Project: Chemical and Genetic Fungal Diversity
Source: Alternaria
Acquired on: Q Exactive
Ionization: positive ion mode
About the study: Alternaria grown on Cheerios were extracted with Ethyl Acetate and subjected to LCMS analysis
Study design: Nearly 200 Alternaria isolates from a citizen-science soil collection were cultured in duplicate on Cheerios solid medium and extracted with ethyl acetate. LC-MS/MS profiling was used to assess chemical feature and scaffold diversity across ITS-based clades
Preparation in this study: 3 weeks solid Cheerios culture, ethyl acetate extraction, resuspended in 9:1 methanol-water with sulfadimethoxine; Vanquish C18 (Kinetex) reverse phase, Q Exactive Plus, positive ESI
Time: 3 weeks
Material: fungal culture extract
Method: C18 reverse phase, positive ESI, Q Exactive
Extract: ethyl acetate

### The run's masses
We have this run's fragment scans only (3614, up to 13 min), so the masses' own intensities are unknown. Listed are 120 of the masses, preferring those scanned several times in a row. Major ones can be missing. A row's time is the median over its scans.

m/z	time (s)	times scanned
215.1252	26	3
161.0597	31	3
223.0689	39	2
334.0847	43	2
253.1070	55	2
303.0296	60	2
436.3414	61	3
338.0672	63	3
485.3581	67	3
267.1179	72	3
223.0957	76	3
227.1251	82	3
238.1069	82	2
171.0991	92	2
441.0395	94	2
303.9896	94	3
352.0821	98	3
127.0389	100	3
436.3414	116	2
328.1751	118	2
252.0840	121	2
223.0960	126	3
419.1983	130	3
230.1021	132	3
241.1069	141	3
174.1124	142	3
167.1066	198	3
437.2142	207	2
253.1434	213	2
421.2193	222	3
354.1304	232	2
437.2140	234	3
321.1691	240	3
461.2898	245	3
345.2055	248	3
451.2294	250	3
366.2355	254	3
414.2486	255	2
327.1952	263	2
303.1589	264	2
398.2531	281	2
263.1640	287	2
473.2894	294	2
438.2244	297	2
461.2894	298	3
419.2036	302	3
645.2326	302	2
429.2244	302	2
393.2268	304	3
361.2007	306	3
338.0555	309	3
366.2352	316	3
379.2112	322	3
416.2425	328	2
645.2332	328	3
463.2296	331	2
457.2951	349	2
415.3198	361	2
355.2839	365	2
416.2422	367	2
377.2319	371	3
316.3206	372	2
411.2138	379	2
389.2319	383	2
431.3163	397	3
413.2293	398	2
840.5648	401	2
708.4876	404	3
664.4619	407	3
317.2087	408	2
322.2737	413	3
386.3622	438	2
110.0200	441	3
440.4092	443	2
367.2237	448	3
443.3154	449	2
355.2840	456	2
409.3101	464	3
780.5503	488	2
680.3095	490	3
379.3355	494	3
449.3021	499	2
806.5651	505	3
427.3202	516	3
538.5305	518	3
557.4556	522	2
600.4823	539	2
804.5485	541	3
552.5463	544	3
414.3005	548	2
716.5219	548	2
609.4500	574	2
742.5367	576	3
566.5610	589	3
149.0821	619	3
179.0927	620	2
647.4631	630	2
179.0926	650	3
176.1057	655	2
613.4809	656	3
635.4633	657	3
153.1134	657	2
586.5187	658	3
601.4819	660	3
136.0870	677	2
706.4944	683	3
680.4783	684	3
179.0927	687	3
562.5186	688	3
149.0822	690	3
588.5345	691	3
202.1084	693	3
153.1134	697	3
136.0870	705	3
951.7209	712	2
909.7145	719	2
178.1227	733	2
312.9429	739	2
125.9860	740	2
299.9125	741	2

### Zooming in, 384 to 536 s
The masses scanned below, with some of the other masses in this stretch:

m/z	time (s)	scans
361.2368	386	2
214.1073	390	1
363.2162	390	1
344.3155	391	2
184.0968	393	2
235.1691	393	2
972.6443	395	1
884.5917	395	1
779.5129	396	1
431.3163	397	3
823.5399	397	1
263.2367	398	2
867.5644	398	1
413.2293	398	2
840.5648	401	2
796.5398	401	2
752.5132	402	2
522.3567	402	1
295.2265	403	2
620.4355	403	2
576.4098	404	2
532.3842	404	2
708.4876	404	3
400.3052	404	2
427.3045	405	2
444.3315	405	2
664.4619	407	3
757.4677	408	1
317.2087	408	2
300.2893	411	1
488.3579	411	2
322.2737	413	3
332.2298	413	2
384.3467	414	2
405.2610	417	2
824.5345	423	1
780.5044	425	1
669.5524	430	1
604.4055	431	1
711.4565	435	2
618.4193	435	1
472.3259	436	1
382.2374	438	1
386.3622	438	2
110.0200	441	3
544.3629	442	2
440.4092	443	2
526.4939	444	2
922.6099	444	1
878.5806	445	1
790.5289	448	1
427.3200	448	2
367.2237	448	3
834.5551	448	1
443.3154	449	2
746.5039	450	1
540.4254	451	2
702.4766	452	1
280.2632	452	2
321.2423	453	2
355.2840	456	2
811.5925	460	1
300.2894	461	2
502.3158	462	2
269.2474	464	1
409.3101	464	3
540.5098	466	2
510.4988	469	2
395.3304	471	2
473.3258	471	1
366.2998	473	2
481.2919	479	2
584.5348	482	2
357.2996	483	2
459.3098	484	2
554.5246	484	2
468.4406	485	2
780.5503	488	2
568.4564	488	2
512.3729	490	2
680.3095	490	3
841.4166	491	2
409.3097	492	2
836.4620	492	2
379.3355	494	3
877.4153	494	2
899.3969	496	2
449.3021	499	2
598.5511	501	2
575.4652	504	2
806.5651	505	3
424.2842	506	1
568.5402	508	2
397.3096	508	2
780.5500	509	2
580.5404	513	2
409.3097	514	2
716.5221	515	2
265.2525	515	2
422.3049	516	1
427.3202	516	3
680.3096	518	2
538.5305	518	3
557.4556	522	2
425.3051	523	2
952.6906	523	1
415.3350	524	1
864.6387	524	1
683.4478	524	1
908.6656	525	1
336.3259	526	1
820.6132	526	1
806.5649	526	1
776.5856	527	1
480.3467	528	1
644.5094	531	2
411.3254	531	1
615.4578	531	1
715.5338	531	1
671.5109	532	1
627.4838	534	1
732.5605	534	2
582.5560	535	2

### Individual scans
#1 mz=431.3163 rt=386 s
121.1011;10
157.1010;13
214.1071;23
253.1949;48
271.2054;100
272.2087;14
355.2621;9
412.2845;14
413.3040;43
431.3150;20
Likely formula C27H42O4 ([M+H]+, ion C27H43O4+). Estimated probability 0.99. Likely class: Steroids and steroid derivatives.
Peak assignments:
m/z 157.1010 C12H13+
m/z 253.1949 C19H25+
m/z 271.2054 C19H27O+
m/z 355.2621 C24H35O2+ (C3H8O2 lost)
m/z 413.3040 C27H41O3+ (H2O lost)
m/z 431.3150 C27H43O4+ (precursor)

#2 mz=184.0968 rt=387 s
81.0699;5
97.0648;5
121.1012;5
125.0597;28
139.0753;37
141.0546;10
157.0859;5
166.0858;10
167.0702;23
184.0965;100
Likely formula C9H13NO3 ([M+H]+, ion C9H14NO3+). Estimated probability 0.93.
Ranked candidates for C9H13NO3 [M+H]+:
3-Aipta, CC(=O)C1=C(O)C(C(C)C)NC1=O 20%
other 80%
Peak assignments:
m/z 81.0699 C6H9+
m/z 97.0648 C6H9O+ (C3H5NO2 lost)
m/z 125.0597 C7H9O2+ (C2H5NO lost)
m/z 139.0753 C8H11O2+ (CH3NO lost)
m/z 141.0546 C7H9O3+ (C2H5N lost)
m/z 157.0859 C8H13O3+ (HCN lost)
m/z 166.0858 C9H12NO2+ (H2O lost)
m/z 167.0702 C9H11O3+ (NH3 lost)
m/z 184.0965 C9H14NO3+ (precursor)

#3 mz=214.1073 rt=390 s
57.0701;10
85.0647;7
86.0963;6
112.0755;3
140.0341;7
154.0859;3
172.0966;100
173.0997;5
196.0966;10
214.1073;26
Ion formula C10H16NO4+; adduct and structure open. Estimated probability 1.00.
Peak assignments:
m/z 57.0701 C4H9+
m/z 85.0647 C5H9O+
m/z 86.0963 C5H12N+
m/z 140.0341 C6H6NO3+ (C4H10O lost)
m/z 172.0966 C8H14NO3+ (C2H2O lost)
m/z 196.0966 C10H14NO3+ (H2O lost)
m/z 214.1073 C10H16NO4+ (precursor)

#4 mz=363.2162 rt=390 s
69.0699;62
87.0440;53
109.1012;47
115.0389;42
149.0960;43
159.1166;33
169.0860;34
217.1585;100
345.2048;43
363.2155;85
Likely formula C21H30O5 ([M+H]+, ion C21H31O5+). Estimated probability 0.90.
Peak assignments:
m/z 69.0699 C5H9+
m/z 87.0440 C4H7O2+
m/z 109.1012 C8H13+
m/z 115.0389 C5H7O3+
m/z 149.0960 C10H13O+
m/z 159.1166 C12H15+
m/z 169.0860 C9H13O3+
m/z 217.1585 C15H21O+
m/z 345.2048 C21H29O4+ (H2O lost)
m/z 363.2155 C21H31O5+ (precursor)

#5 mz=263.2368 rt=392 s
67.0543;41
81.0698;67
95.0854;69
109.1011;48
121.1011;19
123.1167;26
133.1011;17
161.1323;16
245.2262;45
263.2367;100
Ion formula C18H31O+; adduct and structure open. Estimated probability 1.00. Likely class: Fatty Acyls.
Peak assignments:
m/z 67.0543 C5H7+
m/z 81.0698 C6H9+
m/z 95.0854 C7H11+
m/z 109.1011 C8H13+
m/z 123.1167 C9H15+
m/z 133.1011 C10H13+
m/z 161.1323 C12H17+
m/z 245.2262 C18H29+ (H2O lost)
m/z 263.2367 C18H31O+ (precursor)

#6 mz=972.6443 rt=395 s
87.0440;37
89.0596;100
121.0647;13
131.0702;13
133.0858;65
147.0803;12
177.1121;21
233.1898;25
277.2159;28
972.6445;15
Likely formula C48H90O18 ([M+NH4]+, ion C48H94NO18+). Estimated probability 0.71.
Ranked candidates for C48H90O18 [M+NH4]+:
CC(C)(C)CC(C)(C)c1ccc(OCCOCCOCCOCCOCCOCCOCCOCCOCCOCCOCCOCCOCCOCCOCCOCCOCCO)cc1 41%
CCCCCCCCc1ccc(OCCOCCOCCOCCOCCOCCOCCOCCOCCOCCOCCOCCOCCOCCOCCOCCOCCO)cc1 9%
other 50%
Peak assignments:
m/z 87.0440 C4H7O2+
m/z 89.0596 C4H9O2+
m/z 121.0647 C8H9O+
m/z 131.0702 C6H11O3+
m/z 133.0858 C6H13O3+
m/z 147.0803 C10H11O+
m/z 177.1121 C8H17O4+
m/z 233.1898 C16H25O+
m/z 277.2159 C18H29O2+
m/z 972.6445 C48H94NO18+ (precursor)

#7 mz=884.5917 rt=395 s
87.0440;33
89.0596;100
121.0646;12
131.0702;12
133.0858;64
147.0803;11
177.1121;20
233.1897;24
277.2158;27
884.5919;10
Tentatively CC(C)(C)CC(C)(C)c1ccc(OCCOCCOCCOCCOCCOCCOCCOCCOCCOCCOCCOCCOCCOCCOCCO)cc1 (C44H82O16, [M+NH4]+). Estimated probability 0.57.
Ranked candidates for C44H82O16 [M+NH4]+:
CC(C)(C)CC(C)(C)c1ccc(OCCOCCOCCOCCOCCOCCOCCOCCOCCOCCOCCOCCOCCOCCOCCO)cc1 57%
other 43%
Peak assignments:
m/z 87.0440 C4H7O2+
m/z 89.0596 C4H9O2+
m/z 121.0646 C8H9O+
m/z 131.0702 C6H11O3+
m/z 133.0858 C6H13O3+
m/z 147.0803 C10H11O+
m/z 177.1121 C8H17O4+
m/z 233.1897 C16H25O+
m/z 277.2158 C18H29O2+
m/z 884.5919 C44H86NO16+ (precursor)

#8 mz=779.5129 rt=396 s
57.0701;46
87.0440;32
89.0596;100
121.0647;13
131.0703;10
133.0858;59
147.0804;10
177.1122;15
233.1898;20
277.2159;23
Tentatively Triton X-100.13, CC(C)(C)CC(C)(C)c1ccc(OCCOCCOCCOCCOCCOCCOCCOCCOCCOCCOCCOCCOCCO)cc1 (C40H74O14, [M+H]+). Estimated probability 0.54.
Ranked candidates for C40H74O14 [M+H]+:
Triton X-100.13, CC(C)(C)CC(C)(C)c1ccc(OCCOCCOCCOCCOCCOCCOCCOCCOCCOCCOCCOCCOCCO)cc1 54%
CCCCCCCCc1ccc(OCCOCCOCCOCCOCCOCCOCCOCCOCCOCCOCCOCCOCCO)cc1 5%
other 41%
Peak assignments:
m/z 57.0701 C4H9+
m/z 87.0440 C4H7O2+
m/z 89.0596 C4H9O2+
m/z 121.0647 C8H9O+
m/z 131.0703 C6H11O3+
m/z 133.0858 C6H13O3+
m/z 147.0804 C10H11O+
m/z 177.1122 C8H17O4+
m/z 233.1898 C16H25O+
m/z 277.2159 C18H29O2+

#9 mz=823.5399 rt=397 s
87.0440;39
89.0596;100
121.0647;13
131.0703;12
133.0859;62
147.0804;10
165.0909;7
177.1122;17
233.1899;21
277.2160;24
Ion formula probably C42H79O15+. Estimated probability 0.84.
Peak assignments:
m/z 87.0440 C4H7O2+
m/z 89.0596 C4H9O2+
m/z 121.0647 C8H9O+
m/z 131.0703 C6H11O3+
m/z 133.0859 C6H13O3+
m/z 147.0804 C10H11O+
m/z 165.0909 C10H13O2+
m/z 177.1122 C8H17O4+
m/z 233.1899 C16H25O+
m/z 277.2160 C18H29O2+

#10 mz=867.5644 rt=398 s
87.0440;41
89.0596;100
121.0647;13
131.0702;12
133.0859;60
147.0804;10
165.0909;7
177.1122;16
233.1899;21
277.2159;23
Comes out with scan 7, and the two masses fit one molecule, C44H82O16, as [M+NH4]+ there and [M+H]+ here. The ion is then C44H83O16+.
Ranked candidates for C44H82O16 [M+H]+:
CC(C)(C)CC(C)(C)c1ccc(OCCOCCOCCOCCOCCOCCOCCOCCOCCOCCOCCOCCOCCOCCOCCO)cc1 41%
CCCCCCCCc1ccc(OCCOCCOCCOCCOCCOCCOCCOCCOCCOCCOCCOCCOCCOCCOCCO)cc1 13%
other 46%
Peak assignments:
m/z 87.0440 C4H7O2+
m/z 89.0596 C4H9O2+
m/z 121.0647 C8H9O+
m/z 131.0702 C6H11O3+
m/z 133.0859 C6H13O3+
m/z 147.0804 C10H11O+
m/z 165.0909 C10H13O2+
m/z 177.1122 C8H17O4+
m/z 233.1899 C16H25O+
m/z 277.2159 C18H29O2+

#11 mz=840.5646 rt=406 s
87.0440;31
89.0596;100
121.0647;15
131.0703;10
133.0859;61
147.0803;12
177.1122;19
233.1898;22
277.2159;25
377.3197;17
Likely formula C42H78O15 ([M+NH4]+, ion C42H82NO15+). Estimated probability 0.74.
Peak assignments:
m/z 87.0440 C4H7O2+
m/z 89.0596 C4H9O2+
m/z 121.0647 C8H9O+
m/z 131.0703 C6H11O3+
m/z 133.0859 C6H13O3+
m/z 147.0803 C10H11O+
m/z 177.1122 C8H17O4+
m/z 233.1898 C16H25O+
m/z 277.2159 C18H29O2+
m/z 377.3197 C28H41+

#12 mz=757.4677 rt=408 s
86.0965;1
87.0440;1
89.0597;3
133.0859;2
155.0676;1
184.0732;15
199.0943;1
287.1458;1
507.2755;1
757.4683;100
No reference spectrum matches. Formula: undetermined. Fragments with one fitting formula: 133.0859 C6H13O3+, 89.0597 C4H9O2+, 87.0440 C4H7O2+, 86.0965 C5H12N+. Commonly read as 89.0597 (polyethylene glycol unit), though other structures fit.

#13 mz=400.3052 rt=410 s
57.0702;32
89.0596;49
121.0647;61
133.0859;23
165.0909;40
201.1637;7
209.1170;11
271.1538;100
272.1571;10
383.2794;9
Likely Triton X-45(n=4), CC(C)(C)CC(C)(C)c1ccc(OCCOCCOCCOCCO)cc1 (C22H38O5, [M+NH4]+). Estimated probability 0.79.
Ranked candidates for C22H38O5 [M+NH4]+:
Triton X-45(n=4), CC(C)(C)CC(C)(C)c1ccc(OCCOCCOCCOCCO)cc1 79%
other 21%
Peak assignments:
m/z 57.0702 C4H9+ (*C(C)(C)C)
m/z 121.0647 C8H9O+
m/z 165.0909 C10H13O2+
m/z 201.1637 C15H21+
m/z 209.1170 C12H17O3+
m/z 271.1538 C14H23O5+ (*c1ccc(OCCOCCOCCOCCO)cc1)
m/z 383.2794 C22H39O5+ (NH3 lost)

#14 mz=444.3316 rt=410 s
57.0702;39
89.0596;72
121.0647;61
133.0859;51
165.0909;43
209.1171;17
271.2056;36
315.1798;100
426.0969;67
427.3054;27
Likely CC(C)(C)CC(C)(C)c1ccc(OCCOCCOCCOCCOCCO)cc1 (C24H42O6, [M+NH4]+). Estimated probability 0.75. Likely class: Benzene and substituted derivatives.
Ranked candidates for C24H42O6 [M+NH4]+:
CC(C)(C)CC(C)(C)c1ccc(OCCOCCOCCOCCOCCO)cc1 75%
other 25%
Peak assignments:
m/z 57.0702 C4H9+ (*C(C)(C)C)
m/z 121.0647 C8H9O+
m/z 165.0909 C10H13O2+
m/z 209.1171 C12H17O3+
m/z 315.1798 C16H27O6+ (*c1ccc(OCCOCCOCCOCCOCCO)cc1)
m/z 427.3054 C24H43O6+ (NH3 lost)

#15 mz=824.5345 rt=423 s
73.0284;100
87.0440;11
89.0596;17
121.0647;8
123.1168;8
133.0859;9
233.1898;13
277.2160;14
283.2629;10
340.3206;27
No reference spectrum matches. Formula: undetermined. Fragments with one fitting formula: 133.0859 C6H13O3+, 123.1168 C9H15+, 121.0647 C8H9O+, 89.0596 C4H9O2+, 87.0440 C4H7O2+, 73.0284 C3H5O2+. Commonly read as 89.0596 (polyethylene glycol unit), though other structures fit.

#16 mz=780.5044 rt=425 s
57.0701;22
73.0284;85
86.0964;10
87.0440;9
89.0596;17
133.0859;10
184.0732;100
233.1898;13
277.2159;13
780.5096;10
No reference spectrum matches. Formula: undetermined. Fragments with one fitting formula: 133.0859 C6H13O3+, 89.0596 C4H9O2+, 87.0440 C4H7O2+, 86.0964 C5H12N+, 73.0284 C3H5O2+, 57.0701 C4H9+. Commonly read as 89.0596 (polyethylene glycol unit), though other structures fit.

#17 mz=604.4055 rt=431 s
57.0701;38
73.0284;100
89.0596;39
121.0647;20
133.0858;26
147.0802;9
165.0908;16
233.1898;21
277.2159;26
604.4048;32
Likely formula C31H54O10 ([M+NH4]+, ion C31H58NO10+). Estimated probability 0.77.
Ranked candidates for C31H54O10 [M+NH4]+:
CC(C)(C)CC(C)(C)c1ccc(OCCOCCOCCOCCOCCOCCOCCOCCOC=O)cc1 (in silico) 17%
other 83%
Peak assignments:
m/z 57.0701 C4H9+
m/z 73.0284 C3H5O2+
m/z 89.0596 C4H9O2+
m/z 121.0647 C8H9O+
m/z 133.0858 C6H13O3+
m/z 147.0802 C10H11O+
m/z 165.0908 C10H13O2+
m/z 233.1898 C16H25O+
m/z 277.2159 C18H29O2+
m/z 604.4048 C31H58NO10+ (precursor)

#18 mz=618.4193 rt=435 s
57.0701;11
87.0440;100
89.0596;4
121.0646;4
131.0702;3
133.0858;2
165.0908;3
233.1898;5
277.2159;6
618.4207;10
Tentatively CCCCCCCCc1ccc(OCCOCCOCCOCCOCCOCCOCCOCCOC(C)=O)cc1 or a related isomer (C32H56O10, [M+NH4]+). Estimated probability 0.50.
Ranked candidates for C32H56O10 [M+NH4]+:
CCCCCCCCc1ccc(OCCOCCOCCOCCOCCOCCOCCOCCOC(C)=O)cc1 21%
CC(=O)OCCOCCOCCOCCOCCOCCOCCOCCOc1ccc(C(C)(C)CC(C)(C)C)cc1 (in silico) 5%
other 74%
Peak assignments:
m/z 57.0701 C4H9+
m/z 87.0440 C4H7O2+
m/z 89.0596 C4H9O2+
m/z 233.1898 C16H25O+
m/z 277.2159 C18H29O2+
m/z 618.4207 C32H60NO10+ (precursor)

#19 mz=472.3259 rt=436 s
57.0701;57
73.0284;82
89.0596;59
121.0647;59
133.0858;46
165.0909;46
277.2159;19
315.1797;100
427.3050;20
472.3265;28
Likely formula C25H42O7 ([M+NH4]+, ion C25H46NO7+). Estimated probability 0.80. Likely class: Benzene and substituted derivatives.
Ranked candidates for C25H42O7 [M+NH4]+:
CC(C)(C)CC(C)(C)c1ccc(OCCOCCOCCOCCOCCOC=O)cc1 (in silico) 17%
other 83%
Peak assignments:
m/z 57.0701 C4H9+
m/z 73.0284 C3H5O2+
m/z 121.0647 C8H9O+
m/z 165.0909 C10H13O2+
m/z 277.2159 C18H29O2+
m/z 315.1797 C16H27O6+
m/z 427.3050 C24H43O6+ (CH3NO lost)
m/z 472.3265 C25H46NO7+ (precursor)

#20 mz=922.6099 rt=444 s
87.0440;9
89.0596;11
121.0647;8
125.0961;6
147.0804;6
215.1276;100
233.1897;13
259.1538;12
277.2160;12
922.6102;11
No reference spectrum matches. Formula: undetermined. Fragments with one fitting formula: 125.0961 C8H13O+, 121.0647 C8H9O+, 89.0596 C4H9O2+, 87.0440 C4H7O2+.

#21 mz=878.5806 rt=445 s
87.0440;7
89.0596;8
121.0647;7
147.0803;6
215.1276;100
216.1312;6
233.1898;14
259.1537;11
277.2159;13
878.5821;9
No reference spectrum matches. Formula: undetermined. Fragments with one fitting formula: 121.0647 C8H9O+, 89.0596 C4H9O2+, 87.0440 C4H7O2+.

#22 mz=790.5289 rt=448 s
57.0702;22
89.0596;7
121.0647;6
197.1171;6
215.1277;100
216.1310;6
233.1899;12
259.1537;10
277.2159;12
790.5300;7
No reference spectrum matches. Formula: undetermined. Fragments with one fitting formula: 121.0647 C8H9O+, 89.0596 C4H9O2+, 57.0702 C4H9+.

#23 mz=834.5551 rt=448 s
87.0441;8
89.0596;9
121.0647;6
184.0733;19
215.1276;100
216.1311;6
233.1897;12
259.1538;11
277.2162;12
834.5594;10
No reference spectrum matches. Formula: undetermined. Fragments with one fitting formula: 121.0647 C8H9O+, 89.0596 C4H9O2+, 87.0441 C4H7O2+.

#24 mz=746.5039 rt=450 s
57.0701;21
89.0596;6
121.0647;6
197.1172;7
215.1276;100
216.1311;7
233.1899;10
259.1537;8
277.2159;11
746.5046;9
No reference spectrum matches. Candidate ion formulas, none certain: C39H72NO12+ 0.71. Assuming C39H72NO12+: assigned product ions: 277.2159 C18H29O2+, 259.1537 C13H23O5+, 233.1899 C16H25O+, 215.1276 C11H19O4+, 197.1172 C11H17O3+, 121.0647 C8H9O+, 89.0596 C4H9O2+, 57.0701 C4H9+.

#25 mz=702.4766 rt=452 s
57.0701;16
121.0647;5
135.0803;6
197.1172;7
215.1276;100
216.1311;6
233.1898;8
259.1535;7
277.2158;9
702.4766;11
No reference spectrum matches. Candidate ion formulas, none certain: C37H68NO11+ 0.30. Fragments with one fitting formula: 135.0803 C9H11O+, 121.0647 C8H9O+, 57.0701 C4H9+.

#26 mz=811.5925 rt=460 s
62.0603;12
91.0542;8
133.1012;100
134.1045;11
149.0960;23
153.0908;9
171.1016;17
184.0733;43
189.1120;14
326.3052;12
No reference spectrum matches. Formula: undetermined. Fragments with one fitting formula: 171.1016 C9H15O3+, 149.0960 C10H13O+, 133.1012 C10H13+, 91.0542 C7H7+, 62.0603 C2H8NO+.

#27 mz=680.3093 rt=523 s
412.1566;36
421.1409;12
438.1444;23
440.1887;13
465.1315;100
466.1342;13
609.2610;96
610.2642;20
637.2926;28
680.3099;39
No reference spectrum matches. Formula: undetermined.

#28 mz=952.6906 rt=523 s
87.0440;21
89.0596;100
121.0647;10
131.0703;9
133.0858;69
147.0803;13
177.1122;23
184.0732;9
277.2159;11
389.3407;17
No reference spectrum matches. Formula: undetermined. Fragments with one fitting formula: 133.0858 C6H13O3+, 131.0703 C6H11O3+, 121.0647 C8H9O+, 89.0596 C4H9O2+, 87.0440 C4H7O2+. Commonly read as 133.0858 (polyethylene glycol unit), 89.0596 (polyethylene glycol unit), though other structures fit.

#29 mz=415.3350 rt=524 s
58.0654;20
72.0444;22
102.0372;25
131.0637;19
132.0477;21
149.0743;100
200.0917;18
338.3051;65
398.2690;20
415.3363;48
Ion formula probably C23H47N2O2S+. Estimated probability 0.68.
Ranked candidates for C23H46N2O2S [M+H]+:
CCCCCCCCCCCCCCCCCC(=O)NCCC(=O)NCCS (in silico) 13%
other 87%
Peak assignments:
m/z 58.0654 C3H8N+
m/z 72.0444 C3H6NO+
m/z 102.0372 C4H8NS+
m/z 131.0637 C5H11N2S+
m/z 132.0477 C5H10NOS+
m/z 149.0743 C5H13N2OS+
m/z 338.3051 C21H40NO2+ (C2H7NS lost)
m/z 415.3363 C23H47N2O2S+ (precursor)

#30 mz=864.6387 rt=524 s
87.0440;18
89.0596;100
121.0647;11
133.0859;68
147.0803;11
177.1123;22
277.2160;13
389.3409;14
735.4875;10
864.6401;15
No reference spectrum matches. Formula: undetermined. Fragments with one fitting formula: 133.0859 C6H13O3+, 121.0647 C8H9O+, 89.0596 C4H9O2+, 87.0440 C4H7O2+. Commonly read as 133.0859 (polyethylene glycol unit), 89.0596 (polyethylene glycol unit), though other structures fit.

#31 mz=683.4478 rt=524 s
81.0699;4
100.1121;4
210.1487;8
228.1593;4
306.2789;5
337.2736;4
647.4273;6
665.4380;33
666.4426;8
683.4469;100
Ion formula probably C37H59N6O6+. Estimated probability 0.63.
Peak assignments:
m/z 81.0699 C6H9+
m/z 100.1121 C6H14N+
m/z 210.1487 C12H20NO2+
m/z 228.1593 C12H22NO3+
m/z 306.2789 C20H36NO+
m/z 337.2736 C21H37O3+
m/z 647.4273 C37H55N6O4+ (2 H2O lost)
m/z 665.4380 C37H57N6O5+ (H2O lost)
m/z 683.4469 C37H59N6O6+ (precursor)

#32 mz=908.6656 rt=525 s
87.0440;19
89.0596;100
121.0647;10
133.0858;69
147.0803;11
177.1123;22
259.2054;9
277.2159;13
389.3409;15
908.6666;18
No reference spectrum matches. Formula: undetermined. Fragments with one fitting formula: 133.0858 C6H13O3+, 121.0647 C8H9O+, 89.0596 C4H9O2+, 87.0440 C4H7O2+. Commonly read as 133.0858 (polyethylene glycol unit), 89.0596 (polyethylene glycol unit), though other structures fit.

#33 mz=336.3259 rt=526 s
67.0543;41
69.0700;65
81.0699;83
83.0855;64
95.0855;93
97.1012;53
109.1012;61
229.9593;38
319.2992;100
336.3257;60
A weak lead: FA 22:2 amide, C22H41NO, [M+H]+. Estimated probability 0.91.
Peak assignments:
m/z 67.0543 C5H7+
m/z 69.0700 C5H9+
m/z 81.0699 C6H9+
m/z 83.0855 C6H11+
m/z 95.0855 C7H11+
m/z 97.1012 C7H13+
m/z 109.1012 C8H13+
m/z 319.2992 C22H39O+ (NH3 lost)
m/z 336.3257 C22H42NO+ (precursor)

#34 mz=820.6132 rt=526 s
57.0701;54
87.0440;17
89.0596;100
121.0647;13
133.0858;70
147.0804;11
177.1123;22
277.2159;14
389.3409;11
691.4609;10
Likely formula C44H82O12 ([M+NH4]+, ion C44H86NO12+). Estimated probability 0.77.
Ranked candidates for C44H82O12 [M+NH4]+:
CC(C)(C)CC(C)(C)c1ccc(OCCOCCOCCOCCOCCOCCOCCOCCOCCOCCOCCO)c(C(C)(C)CC(C)(C)C)c1 (in silico) 10%
other 90%
Peak assignments:
m/z 57.0701 C4H9+
m/z 87.0440 C4H7O2+
m/z 121.0647 C8H9O+
m/z 147.0804 C10H11O+
m/z 277.2159 C18H29O2+
m/z 389.3409 C26H45O2+
m/z 691.4609 C36H67O12+

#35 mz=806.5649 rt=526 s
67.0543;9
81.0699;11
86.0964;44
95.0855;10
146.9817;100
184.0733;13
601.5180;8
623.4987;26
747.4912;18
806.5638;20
Likely formula C44H82NO8P ([M+Na]+, ion C44H82NNaO8P+). Estimated probability 0.84.
Peak assignments:
m/z 67.0543 C5H7+
m/z 81.0699 C6H9+
m/z 86.0964 C5H12N+
m/z 95.0855 C7H11+
m/z 146.9817 C2H5NaO4P+
m/z 747.4912 C41H73NaO8P+ (C3H9N lost)
m/z 806.5638 C44H82NNaO8P+ (precursor)

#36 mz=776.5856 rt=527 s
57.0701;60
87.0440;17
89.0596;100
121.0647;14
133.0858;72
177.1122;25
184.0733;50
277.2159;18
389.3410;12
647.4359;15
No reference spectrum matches. Formula: undetermined. Fragments with one fitting formula: 133.0858 C6H13O3+, 121.0647 C8H9O+, 89.0596 C4H9O2+, 87.0440 C4H7O2+, 57.0701 C4H9+. Commonly read as 133.0858 (polyethylene glycol unit), 89.0596 (polyethylene glycol unit), though other structures fit.

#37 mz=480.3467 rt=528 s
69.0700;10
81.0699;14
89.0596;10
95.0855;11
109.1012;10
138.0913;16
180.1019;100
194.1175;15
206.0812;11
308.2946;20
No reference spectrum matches. Candidate ion formulas, none certain: C31H46NO3+ 0.82. If right, neutral C31H45NO3, [M+H]+. Assuming C31H46NO3+: assigned ions: 308.2946 C20H38NO+, 206.0812 C11H12NO3+, 194.1175 C11H16NO2+, 180.1019 C10H14NO2+, 138.0913 C8H12NO+, 109.1012 C8H13+, 95.0855 C7H11+, 81.0699 C6H9+, 69.0700 C5H9+.

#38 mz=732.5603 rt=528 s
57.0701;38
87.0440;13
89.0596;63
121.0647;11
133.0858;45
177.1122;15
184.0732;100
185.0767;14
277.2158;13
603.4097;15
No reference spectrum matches. Formula: undetermined. Fragments with one fitting formula: 133.0858 C6H13O3+, 121.0647 C8H9O+, 89.0596 C4H9O2+, 87.0440 C4H7O2+, 57.0701 C4H9+. Commonly read as 133.0858 (polyethylene glycol unit), 89.0596 (polyethylene glycol unit), though other structures fit.

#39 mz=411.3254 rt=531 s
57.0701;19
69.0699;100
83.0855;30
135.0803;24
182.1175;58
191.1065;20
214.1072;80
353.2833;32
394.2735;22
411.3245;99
Ion formula C28H43O2+; adduct and structure open. This scan alone may not settle the call. Estimated probability 0.92.
Peak assignments:
m/z 57.0701 C4H9+
m/z 69.0699 C5H9+
m/z 83.0855 C6H11+
m/z 135.0803 C9H11O+
m/z 191.1065 C12H15O2+
m/z 353.2833 C25H37O+ (C3H6O lost)
m/z 411.3245 C28H43O2+ (precursor)

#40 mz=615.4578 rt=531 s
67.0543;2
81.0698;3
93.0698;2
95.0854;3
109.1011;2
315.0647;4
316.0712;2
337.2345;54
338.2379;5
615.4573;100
Ion formula probably C36H64NaO6+. This scan alone may not settle the call. Estimated probability 0.73.
Peak assignments:
m/z 67.0543 C5H7+
m/z 81.0698 C6H9+
m/z 95.0854 C7H11+
m/z 337.2345 C18H34NaO4+
m/z 615.4573 C36H64NaO6+ (precursor)

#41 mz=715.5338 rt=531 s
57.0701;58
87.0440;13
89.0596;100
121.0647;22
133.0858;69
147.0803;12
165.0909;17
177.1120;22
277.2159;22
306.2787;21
Ion formula probably C40H75O10+. This ion alone may not settle the call. Estimated probability 0.80.
Peak assignments:
m/z 57.0701 C4H9+
m/z 87.0440 C4H7O2+
m/z 121.0647 C8H9O+
m/z 147.0803 C10H11O+
m/z 165.0909 C10H13O2+
m/z 277.2159 C18H29O2+

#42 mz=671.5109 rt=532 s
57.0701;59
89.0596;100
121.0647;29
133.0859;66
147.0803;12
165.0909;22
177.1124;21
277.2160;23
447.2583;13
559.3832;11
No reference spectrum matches. Candidate ion formulas, none certain: C38H71O9+ 0.20. Fragments with one fitting formula: 133.0859 C6H13O3+, 121.0647 C8H9O+, 89.0596 C4H9O2+, 57.0701 C4H9+. Commonly read as 133.0859 (polyethylene glycol unit), 89.0596 (polyethylene glycol unit), though other structures fit.

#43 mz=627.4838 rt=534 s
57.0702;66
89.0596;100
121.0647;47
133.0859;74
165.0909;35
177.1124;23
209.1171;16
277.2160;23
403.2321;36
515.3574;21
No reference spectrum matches. Candidate ion formulas, none certain: C36H67O8+ 0.41. Fragments with one fitting formula: 133.0859 C6H13O3+, 121.0647 C8H9O+, 89.0596 C4H9O2+, 57.0702 C4H9+. Commonly read as 133.0859 (polyethylene glycol unit), 89.0596 (polyethylene glycol unit), though other structures fit.

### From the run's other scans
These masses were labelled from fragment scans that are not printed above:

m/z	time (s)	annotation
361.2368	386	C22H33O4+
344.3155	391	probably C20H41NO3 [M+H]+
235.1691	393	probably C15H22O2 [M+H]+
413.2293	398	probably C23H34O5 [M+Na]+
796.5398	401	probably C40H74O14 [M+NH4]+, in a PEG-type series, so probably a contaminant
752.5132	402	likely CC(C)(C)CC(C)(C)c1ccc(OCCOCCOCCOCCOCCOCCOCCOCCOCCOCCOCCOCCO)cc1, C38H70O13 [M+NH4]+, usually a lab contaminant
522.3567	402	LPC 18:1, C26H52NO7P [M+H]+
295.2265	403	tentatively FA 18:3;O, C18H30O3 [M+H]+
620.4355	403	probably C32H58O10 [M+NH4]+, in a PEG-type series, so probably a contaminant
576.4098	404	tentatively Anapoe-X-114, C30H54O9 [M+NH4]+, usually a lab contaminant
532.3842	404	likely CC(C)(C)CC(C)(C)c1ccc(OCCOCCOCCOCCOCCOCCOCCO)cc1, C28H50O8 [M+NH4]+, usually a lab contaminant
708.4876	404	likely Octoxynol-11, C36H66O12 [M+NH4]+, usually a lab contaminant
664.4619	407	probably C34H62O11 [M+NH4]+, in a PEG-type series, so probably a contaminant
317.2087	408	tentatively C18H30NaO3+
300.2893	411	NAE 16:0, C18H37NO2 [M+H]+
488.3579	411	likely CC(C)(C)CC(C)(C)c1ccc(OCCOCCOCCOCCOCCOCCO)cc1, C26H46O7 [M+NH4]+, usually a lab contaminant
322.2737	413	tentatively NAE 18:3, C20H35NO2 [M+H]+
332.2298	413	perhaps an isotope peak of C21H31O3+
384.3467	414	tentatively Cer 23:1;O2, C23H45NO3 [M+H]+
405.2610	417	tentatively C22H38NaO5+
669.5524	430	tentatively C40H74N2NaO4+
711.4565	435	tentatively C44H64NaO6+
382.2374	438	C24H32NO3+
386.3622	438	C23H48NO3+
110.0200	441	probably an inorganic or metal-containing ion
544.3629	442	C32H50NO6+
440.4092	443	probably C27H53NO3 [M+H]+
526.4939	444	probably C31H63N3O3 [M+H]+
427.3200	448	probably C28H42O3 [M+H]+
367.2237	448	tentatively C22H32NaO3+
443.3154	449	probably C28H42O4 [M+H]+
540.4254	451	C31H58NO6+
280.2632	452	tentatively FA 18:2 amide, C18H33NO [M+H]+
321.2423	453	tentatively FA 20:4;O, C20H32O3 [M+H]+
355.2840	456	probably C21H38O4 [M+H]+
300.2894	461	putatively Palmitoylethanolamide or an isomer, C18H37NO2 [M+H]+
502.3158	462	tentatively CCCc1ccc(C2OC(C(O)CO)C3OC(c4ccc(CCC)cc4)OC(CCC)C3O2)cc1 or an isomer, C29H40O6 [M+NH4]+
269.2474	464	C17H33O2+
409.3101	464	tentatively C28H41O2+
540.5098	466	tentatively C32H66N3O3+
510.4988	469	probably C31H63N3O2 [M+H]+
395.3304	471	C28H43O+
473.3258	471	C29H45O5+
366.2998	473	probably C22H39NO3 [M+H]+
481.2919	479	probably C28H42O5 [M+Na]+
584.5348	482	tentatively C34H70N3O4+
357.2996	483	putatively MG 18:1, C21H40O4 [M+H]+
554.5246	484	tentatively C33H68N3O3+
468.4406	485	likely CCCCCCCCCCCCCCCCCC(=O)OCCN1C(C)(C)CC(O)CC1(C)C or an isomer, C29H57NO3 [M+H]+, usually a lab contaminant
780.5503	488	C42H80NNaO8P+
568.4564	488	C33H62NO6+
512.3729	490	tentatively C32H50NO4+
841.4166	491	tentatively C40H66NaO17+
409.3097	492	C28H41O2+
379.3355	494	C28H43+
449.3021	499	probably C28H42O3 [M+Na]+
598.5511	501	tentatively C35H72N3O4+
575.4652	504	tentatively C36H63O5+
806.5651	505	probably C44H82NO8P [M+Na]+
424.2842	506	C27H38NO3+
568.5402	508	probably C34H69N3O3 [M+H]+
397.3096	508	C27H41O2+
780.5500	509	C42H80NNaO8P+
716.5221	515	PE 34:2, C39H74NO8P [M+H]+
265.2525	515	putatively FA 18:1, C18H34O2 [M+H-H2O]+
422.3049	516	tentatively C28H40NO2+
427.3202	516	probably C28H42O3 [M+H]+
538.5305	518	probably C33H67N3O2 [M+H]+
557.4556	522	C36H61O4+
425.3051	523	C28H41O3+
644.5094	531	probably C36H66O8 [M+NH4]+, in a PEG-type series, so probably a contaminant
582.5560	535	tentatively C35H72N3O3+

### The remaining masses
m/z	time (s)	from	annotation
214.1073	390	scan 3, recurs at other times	C10H16NO4+ (perhaps background, or a peak's tail)
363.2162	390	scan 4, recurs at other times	probably C21H30O5 [M+H]+ (perhaps background, or a peak's tail)
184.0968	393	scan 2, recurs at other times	probably C9H13NO3 [M+H]+ (perhaps background, or a peak's tail)
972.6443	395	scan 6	probably C48H90O18 [M+NH4]+
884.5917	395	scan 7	tentatively CC(C)(C)CC(C)(C)c1ccc(OCCOCCOCCOCCOCCOCCOCCOCCOCCOCCOCCOCCOCCOCCOCCO)cc1, C44H82O16 [M+NH4]+, usually a lab contaminant
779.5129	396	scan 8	tentatively Triton X-100.13, C40H74O14 [M+H]+, usually a lab contaminant
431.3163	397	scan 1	probably C27H42O4 [M+H]+
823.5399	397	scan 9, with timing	probably [M+H]+ of the molecule that gives 840.5648 (C42H78O15), in a PEG-type series, so probably a contaminant
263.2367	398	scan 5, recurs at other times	C18H31O+ (perhaps background, or a peak's tail)
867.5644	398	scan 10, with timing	probably [M+H]+ of the molecule that gives 884.5917 (C44H82O16), usually a lab contaminant
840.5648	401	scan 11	probably C42H78O15 [M+NH4]+, in a PEG-type series, so probably a contaminant
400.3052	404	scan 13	likely Triton X-45(n=4), C22H38O5 [M+NH4]+, usually a lab contaminant
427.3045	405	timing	probably [M+H]+ of the molecule that gives 444.3315 (likely CC(C)(C)CC(C)(C)c1ccc(OCCOCCOCCOCCOCCO)cc1), usually a lab contaminant
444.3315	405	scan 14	likely CC(C)(C)CC(C)(C)c1ccc(OCCOCCOCCOCCOCCO)cc1, C24H42O6 [M+NH4]+, usually a lab contaminant
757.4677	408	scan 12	unknown
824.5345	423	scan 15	unknown
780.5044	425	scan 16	unknown
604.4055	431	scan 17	probably C31H54O10 [M+NH4]+
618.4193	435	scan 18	tentatively CCCCCCCCc1ccc(OCCOCCOCCOCCOCCOCCOCCOCCOC(C)=O)cc1 or an isomer, C32H56O10 [M+NH4]+, usually a lab contaminant
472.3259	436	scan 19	probably C25H42O7 [M+NH4]+
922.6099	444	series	likely an ethoxylated polymer, one of a series 44.026 Da apart in neutral mass
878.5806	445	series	likely an ethoxylated polymer, one of a series 44.026 Da apart in neutral mass
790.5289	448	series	likely an ethoxylated polymer, one of a series 44.026 Da apart in neutral mass
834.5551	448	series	likely an ethoxylated polymer, one of a series 44.026 Da apart in neutral mass
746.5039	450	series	likely an ethoxylated polymer, one of a series 44.026 Da apart in neutral mass
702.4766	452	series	likely an ethoxylated polymer, one of a series 44.026 Da apart in neutral mass
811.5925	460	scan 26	unknown
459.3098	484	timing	probably [M+H]+ of the molecule that gives 481.2919 (C28H42O5)
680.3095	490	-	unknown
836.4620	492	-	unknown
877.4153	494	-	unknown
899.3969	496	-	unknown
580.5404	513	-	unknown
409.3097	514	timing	probably [M+H-H2O]+ of the molecule that gives 427.3202 (C28H42O3)
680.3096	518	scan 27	unknown
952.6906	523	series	likely an ethoxylated polymer, one of a series 44.026 Da apart in neutral mass
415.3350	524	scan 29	tentatively C23H47N2O2S+
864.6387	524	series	likely an ethoxylated polymer, one of a series 44.026 Da apart in neutral mass
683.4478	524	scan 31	tentatively C37H59N6O6+
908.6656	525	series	likely an ethoxylated polymer, one of a series 44.026 Da apart in neutral mass
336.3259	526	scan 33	tentatively FA 22:2 amide, C22H41NO [M+H]+, usually a lab contaminant
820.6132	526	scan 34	probably C44H82O12 [M+NH4]+, in a PEG-type series, so probably a contaminant
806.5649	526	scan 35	probably C44H82NO8P [M+Na]+
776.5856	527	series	likely an ethoxylated polymer, one of a series 44.026 Da apart in neutral mass
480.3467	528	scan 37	unknown
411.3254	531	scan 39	probably C28H43O2+
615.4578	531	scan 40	tentatively C36H64NaO6+
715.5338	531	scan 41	tentatively C40H75O10+
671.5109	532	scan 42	unknown
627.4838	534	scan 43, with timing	probably [M+H]+ of the molecule that gives 644.5094 (C36H66O8), in a PEG-type series, so probably a contaminant
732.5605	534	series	likely an ethoxylated polymer, one of a series 44.026 Da apart in neutral mass

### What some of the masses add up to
- At 395 s, 2 masses probably come from one molecule, tentatively CC(C)(C)CC(C)(C)c1ccc(OCCOCCOCCOCCOCCOCCOCCOCCOCCOCCOCCOCCOCCOCCOCCO)cc1 (C44H82O16), usually a lab contaminant: 884.5917 [M+NH4]+ and 867.5644 [M+H]+.
- At 401 s, 2 masses probably come from one molecule, C42H78O15, in a PEG-type series, so probably a contaminant: 840.5648 [M+NH4]+ and 823.5399 [M+H]+.
- At 405 s, 2 masses probably come from one molecule, likely CC(C)(C)CC(C)(C)c1ccc(OCCOCCOCCOCCOCCO)cc1 (C24H42O6), usually a lab contaminant: 444.3315 [M+NH4]+ and 427.3045 [M+H]+.
- At 479 s, 2 masses probably come from one molecule, C28H42O5: 481.2919 [M+Na]+ and 459.3098 [M+H]+.
- At 516 s, 2 masses probably come from one molecule, C28H42O3: 427.3202 [M+H]+ and 409.3097 [M+H-H2O]+.
- At 531 s, 2 masses probably come from one molecule, C36H66O8, in a PEG-type series, so probably a contaminant: 644.5094 [M+NH4]+ and 627.4838 [M+H]+.